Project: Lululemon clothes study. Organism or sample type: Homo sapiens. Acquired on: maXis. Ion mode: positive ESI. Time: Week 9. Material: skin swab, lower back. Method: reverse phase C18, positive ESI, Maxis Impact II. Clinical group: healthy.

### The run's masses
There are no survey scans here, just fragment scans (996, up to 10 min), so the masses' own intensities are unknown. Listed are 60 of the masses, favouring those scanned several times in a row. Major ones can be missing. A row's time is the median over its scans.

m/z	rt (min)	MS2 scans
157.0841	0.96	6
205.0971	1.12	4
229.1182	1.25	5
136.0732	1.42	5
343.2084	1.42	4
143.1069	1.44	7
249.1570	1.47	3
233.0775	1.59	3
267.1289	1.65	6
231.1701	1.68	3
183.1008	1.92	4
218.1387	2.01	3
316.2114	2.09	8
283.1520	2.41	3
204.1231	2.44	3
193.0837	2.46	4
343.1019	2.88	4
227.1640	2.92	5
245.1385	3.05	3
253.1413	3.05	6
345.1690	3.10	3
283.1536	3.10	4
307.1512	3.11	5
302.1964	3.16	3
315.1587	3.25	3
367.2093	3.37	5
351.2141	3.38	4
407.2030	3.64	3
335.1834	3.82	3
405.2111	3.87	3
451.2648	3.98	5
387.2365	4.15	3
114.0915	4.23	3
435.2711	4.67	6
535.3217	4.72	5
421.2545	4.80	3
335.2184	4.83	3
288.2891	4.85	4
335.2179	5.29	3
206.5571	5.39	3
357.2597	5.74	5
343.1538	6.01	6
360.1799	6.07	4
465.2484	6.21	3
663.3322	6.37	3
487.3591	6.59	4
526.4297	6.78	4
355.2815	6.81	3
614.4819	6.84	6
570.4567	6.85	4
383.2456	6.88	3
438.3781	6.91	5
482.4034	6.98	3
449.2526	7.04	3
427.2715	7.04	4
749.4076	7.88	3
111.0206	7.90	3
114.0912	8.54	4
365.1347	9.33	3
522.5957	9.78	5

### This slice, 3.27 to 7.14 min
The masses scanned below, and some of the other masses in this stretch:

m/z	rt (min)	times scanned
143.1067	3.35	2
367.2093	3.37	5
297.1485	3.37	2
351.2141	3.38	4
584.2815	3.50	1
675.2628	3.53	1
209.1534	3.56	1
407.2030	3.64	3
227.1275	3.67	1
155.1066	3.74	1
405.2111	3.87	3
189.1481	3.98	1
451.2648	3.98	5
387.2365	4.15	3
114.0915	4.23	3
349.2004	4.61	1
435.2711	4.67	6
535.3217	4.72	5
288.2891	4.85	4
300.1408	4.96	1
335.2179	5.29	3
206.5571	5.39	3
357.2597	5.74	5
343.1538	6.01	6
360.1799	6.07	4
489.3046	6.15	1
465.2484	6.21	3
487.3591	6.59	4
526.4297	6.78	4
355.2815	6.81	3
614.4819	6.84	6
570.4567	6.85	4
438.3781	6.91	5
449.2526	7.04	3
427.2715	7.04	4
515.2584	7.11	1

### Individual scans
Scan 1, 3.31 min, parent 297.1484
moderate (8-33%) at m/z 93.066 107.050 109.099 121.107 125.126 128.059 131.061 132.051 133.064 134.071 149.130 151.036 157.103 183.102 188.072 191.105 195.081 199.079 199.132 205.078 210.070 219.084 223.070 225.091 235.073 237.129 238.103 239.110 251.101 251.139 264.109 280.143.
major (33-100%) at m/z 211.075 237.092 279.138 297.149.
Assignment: The ion is C19H21O3+. Estimated probability 0.98.
Peak formulas, by exact mass:
  107.050 = C7H7O+
  133.064 = C9H9O+
  183.102 = C10H15O3+
  191.105 = C12H15O2+
  195.081 = C14H11O+
  211.075 = C14H11O2+
  225.091 = C15H13O2+
  235.073 = C16H11O2+
  237.092 = C16H13O2+
  237.129 = C17H17O+
  279.138 = C19H19O2+
  297.149 = C19H21O3+ precursor

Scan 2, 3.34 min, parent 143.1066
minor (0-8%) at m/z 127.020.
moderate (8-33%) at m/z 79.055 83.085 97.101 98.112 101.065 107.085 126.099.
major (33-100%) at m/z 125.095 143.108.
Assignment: The ion is C8H15O2+. Estimated probability 1.00. Class: Lactones.
Peak formulas, by exact mass:
  79.055 = C6H7+
  83.085 = C6H11+
  97.101 = C7H13+
  107.085 = C8H11+
  125.095 = C8H13O+
  143.108 = C8H15O2+ precursor

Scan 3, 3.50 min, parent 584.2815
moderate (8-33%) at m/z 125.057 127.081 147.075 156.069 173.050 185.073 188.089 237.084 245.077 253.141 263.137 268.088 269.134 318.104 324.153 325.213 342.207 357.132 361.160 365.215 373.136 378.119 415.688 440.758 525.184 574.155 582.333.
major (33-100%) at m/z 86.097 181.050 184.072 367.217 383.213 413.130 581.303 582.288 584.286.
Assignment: Low-mass fragments fit 147.075 C5H11N2O3+, 86.097 C5H12N+. No confident formula. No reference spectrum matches.

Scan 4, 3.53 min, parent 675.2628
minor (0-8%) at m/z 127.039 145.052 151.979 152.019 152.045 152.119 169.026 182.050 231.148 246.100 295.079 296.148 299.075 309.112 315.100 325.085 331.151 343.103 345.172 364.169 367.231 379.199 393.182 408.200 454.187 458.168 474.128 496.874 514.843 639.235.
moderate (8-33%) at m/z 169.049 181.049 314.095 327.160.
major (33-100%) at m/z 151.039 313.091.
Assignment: C34H43O14+; most likely C34H42O14 as [M+H]+. No structure assigned. Estimated probability 0.95. Class: Lignan glycosides.
Peak formulas, by exact mass:
  127.039 = C6H7O3+
  151.039 = C8H7O3+
  169.049 = C8H9O4+
  181.049 = C9H9O4+
  313.091 = C14H17O8+
  325.085 = C22H13O3+
  327.160 = C20H23O4+
Ranked candidates for C34H42O14 [M+H]+:
  0.44 COc1cc(CC(CO)C(CO)Cc2ccc(OC3OC(COC(=O)c4ccc(O)c(OC)c4)C(O)C(O)C3O)c(OC)c2)ccc1O
  0.56 other

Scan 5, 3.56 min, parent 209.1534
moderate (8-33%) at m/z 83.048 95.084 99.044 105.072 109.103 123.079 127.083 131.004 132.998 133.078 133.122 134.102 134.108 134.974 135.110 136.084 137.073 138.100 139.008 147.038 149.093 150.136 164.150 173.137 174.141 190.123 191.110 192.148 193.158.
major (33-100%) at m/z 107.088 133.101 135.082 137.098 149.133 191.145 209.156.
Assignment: The ion is C13H21O2+. Estimated probability 0.99.
Peak formulas, by exact mass:
  83.048 = C5H7O+
  95.084 = C7H11+
  99.044 = C5H7O2+
  109.103 = C8H13+
  123.079 = C8H11O+
  133.101 = C10H13+
  133.122 = C7H17O2+
  135.082 = C9H11O+
  137.098 = C9H13O+
  149.133 = C11H17+
  191.145 = C13H19O+
  209.156 = C13H21O2+ precursor

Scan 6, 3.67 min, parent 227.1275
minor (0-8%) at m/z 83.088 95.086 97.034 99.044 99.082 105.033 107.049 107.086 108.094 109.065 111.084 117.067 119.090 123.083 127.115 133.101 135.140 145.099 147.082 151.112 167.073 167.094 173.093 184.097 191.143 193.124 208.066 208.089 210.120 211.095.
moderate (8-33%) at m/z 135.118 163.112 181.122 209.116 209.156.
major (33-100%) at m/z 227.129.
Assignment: The ion is C12H19O4+. Estimated probability 0.97.
Peak formulas, by exact mass:
  95.086 = C7H11+
  99.044 = C5H7O2+
  99.082 = C6H11O+
  105.033 = C7H5O+
  107.049 = C7H7O+
  107.086 = C8H11+
  109.065 = C7H9O+
  133.101 = C10H13+
  135.118 = C10H15+
  145.099 = C11H13+
  147.082 = C10H11O+
  151.112 = C10H15O+
  163.112 = C11H15O+
  181.122 = C11H17O2+
  209.116 = C12H17O3+
  211.095 = C11H15O4+
  227.129 = C12H19O4+ precursor

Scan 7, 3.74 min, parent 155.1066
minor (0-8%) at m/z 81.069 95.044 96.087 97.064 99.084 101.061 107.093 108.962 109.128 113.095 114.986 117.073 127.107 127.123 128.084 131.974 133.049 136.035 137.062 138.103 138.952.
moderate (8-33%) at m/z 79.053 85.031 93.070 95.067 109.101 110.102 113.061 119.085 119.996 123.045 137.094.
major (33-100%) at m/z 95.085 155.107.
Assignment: C9H15O2+; most likely C9H14O2 as [M+H]+. No structure assigned. Estimated probability 0.92. Class: Lactones.
Peak formulas, by exact mass:
  79.053 = C6H7+
  81.069 = C6H9+
  93.070 = C7H9+
  95.085 = C7H11+
  97.064 = C6H9O+
  101.061 = C5H9O2+
  109.101 = C8H13+
  113.061 = C6H9O2+
  113.095 = C7H13O+
  119.085 = C9H11+
  137.094 = C9H13O+
  155.107 = C9H15O2+ precursor
Ranked candidates for C9H14O2 [M+H]+:
  0.33 Octahydrocoumarin, trans-(-)-, O=C1CCC2CCCCC2O1
  0.18 5-pent-1-enyloxolan-2-one, CCCC=CC1CCC(=O)O1
  0.05 5-(3-methylbut-1-enyl)oxolan-2-one, CC(C)C=CC1CCC(=O)O1
  0.03 5-(2,2-dimethylcyclopropyl)oxolan-2-one, CC1(C)CC1C1CCC(=O)O1
  0.41 other

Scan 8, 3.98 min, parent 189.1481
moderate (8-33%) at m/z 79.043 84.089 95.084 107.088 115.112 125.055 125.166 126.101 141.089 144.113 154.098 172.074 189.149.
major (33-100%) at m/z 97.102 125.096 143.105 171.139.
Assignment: C10H21O3+; most likely C10H20O3 as [M+H]+. No structure assigned. Estimated probability 0.94. Class: Fatty Acyls.
Peak formulas, by exact mass:
  95.084 = C7H11+
  97.102 = C7H13+
  115.112 = C7H15O+
  125.096 = C8H13O+
  141.089 = C8H13O2+
  143.105 = C8H15O2+
  171.139 = C10H19O2+
  189.149 = C10H21O3+ precursor
Ranked candidates for C10H20O3 [M+H]+:
  0.44 ethyl 8-hydroxyoctanoate, CCOC(=O)CCCCCCCO
  0.03 r-ethyl-3-hydroxyoctanoate, CCCCCC(O)CC(=O)OCC
  0.53 other

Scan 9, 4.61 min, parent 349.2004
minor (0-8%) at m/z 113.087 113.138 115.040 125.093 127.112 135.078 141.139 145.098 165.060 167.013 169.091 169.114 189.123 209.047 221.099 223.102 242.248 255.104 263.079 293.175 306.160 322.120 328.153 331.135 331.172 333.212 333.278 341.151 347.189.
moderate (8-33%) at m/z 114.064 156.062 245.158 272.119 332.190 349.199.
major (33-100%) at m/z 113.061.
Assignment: Low-mass fragments fit 141.139 C8H17N2+, 113.061 C6H9O2+. No confident formula. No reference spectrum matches.

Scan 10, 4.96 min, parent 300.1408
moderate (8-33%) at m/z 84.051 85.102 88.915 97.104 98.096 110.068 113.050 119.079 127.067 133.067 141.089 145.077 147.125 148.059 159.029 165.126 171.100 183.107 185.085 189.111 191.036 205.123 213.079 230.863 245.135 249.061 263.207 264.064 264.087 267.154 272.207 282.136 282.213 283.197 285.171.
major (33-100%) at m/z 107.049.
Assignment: Losses from the precursor: C5H7NO3 to 171.100. Low-mass fragments fit 147.125 C5H15N4O+, 98.096 C6H12N+, 85.102 C6H13+. No confident formula. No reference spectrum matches.

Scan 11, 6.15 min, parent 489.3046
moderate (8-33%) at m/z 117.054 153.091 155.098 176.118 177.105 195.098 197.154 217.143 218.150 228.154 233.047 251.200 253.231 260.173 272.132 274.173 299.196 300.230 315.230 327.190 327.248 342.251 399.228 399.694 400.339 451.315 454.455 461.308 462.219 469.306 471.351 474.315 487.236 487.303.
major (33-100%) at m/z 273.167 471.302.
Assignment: Losses from the precursor: CO to 461.308. Low-mass fragments fit 117.054 C5H9O3+. No confident formula. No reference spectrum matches.

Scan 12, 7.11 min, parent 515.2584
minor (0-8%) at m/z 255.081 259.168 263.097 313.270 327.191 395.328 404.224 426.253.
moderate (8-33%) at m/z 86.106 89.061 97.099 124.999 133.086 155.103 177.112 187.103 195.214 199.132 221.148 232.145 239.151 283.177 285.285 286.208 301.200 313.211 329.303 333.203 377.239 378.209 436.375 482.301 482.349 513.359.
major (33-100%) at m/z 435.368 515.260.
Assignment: Low-mass fragments fit 97.099 C7H13+, 89.061 C4H9O2+. Possible markers: 89.061 (polyethylene glycol unit). No confident formula. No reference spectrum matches.

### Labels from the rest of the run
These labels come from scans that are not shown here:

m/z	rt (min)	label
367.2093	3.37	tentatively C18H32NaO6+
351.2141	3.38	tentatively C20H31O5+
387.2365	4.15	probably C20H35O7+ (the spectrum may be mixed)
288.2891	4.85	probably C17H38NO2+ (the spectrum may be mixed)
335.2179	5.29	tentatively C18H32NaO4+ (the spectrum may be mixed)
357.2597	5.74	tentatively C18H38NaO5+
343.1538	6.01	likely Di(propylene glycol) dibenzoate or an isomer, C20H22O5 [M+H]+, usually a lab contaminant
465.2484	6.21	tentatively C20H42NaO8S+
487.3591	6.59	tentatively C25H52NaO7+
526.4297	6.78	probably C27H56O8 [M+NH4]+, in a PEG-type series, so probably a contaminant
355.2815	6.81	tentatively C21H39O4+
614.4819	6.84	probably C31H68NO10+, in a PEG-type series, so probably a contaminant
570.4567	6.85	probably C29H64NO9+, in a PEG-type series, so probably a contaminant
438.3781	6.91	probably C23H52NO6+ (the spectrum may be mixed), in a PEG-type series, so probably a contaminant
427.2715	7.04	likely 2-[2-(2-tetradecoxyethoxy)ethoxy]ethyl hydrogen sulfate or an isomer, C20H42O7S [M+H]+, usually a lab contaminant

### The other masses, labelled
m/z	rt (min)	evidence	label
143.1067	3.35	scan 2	C8H15O2+
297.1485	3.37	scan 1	C19H21O3+
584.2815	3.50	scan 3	not assigned
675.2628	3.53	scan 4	probably C34H42O14 [M+H]+
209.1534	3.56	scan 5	C13H21O2+
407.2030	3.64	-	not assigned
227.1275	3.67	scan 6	C12H19O4+
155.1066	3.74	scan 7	probably C9H14O2 [M+H]+
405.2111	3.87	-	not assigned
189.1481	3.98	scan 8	probably C10H20O3 [M+H]+
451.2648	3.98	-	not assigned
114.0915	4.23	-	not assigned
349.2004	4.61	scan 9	not assigned
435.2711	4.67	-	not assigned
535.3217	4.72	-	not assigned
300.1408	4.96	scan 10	not assigned
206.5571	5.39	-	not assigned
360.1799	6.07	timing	probably [M+NH4]+ of the molecule that gives 343.1538 (likely Di(propylene glycol) dibenzoate or an isomer), usually a lab contaminant
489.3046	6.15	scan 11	not assigned
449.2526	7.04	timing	probably [M+Na]+ of the molecule that gives 427.2715 (C20H42O7S), usually a lab contaminant
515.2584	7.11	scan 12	not assigned

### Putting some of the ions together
- At 6.01 min, 2 masses probably come from one molecule, likely Di(propylene glycol) dibenzoate or an isomer (C20H22O5), usually a lab contaminant: 343.1538 [M+H]+ and 360.1799 [M+NH4]+.
- At 7.04 min, 2 masses probably come from one molecule, likely 2-[2-(2-tetradecoxyethoxy)ethoxy]ethyl hydrogen sulfate or an isomer (C20H42O7S), usually a lab contaminant: 427.2715 [M+H]+ and 449.2526 [M+Na]+.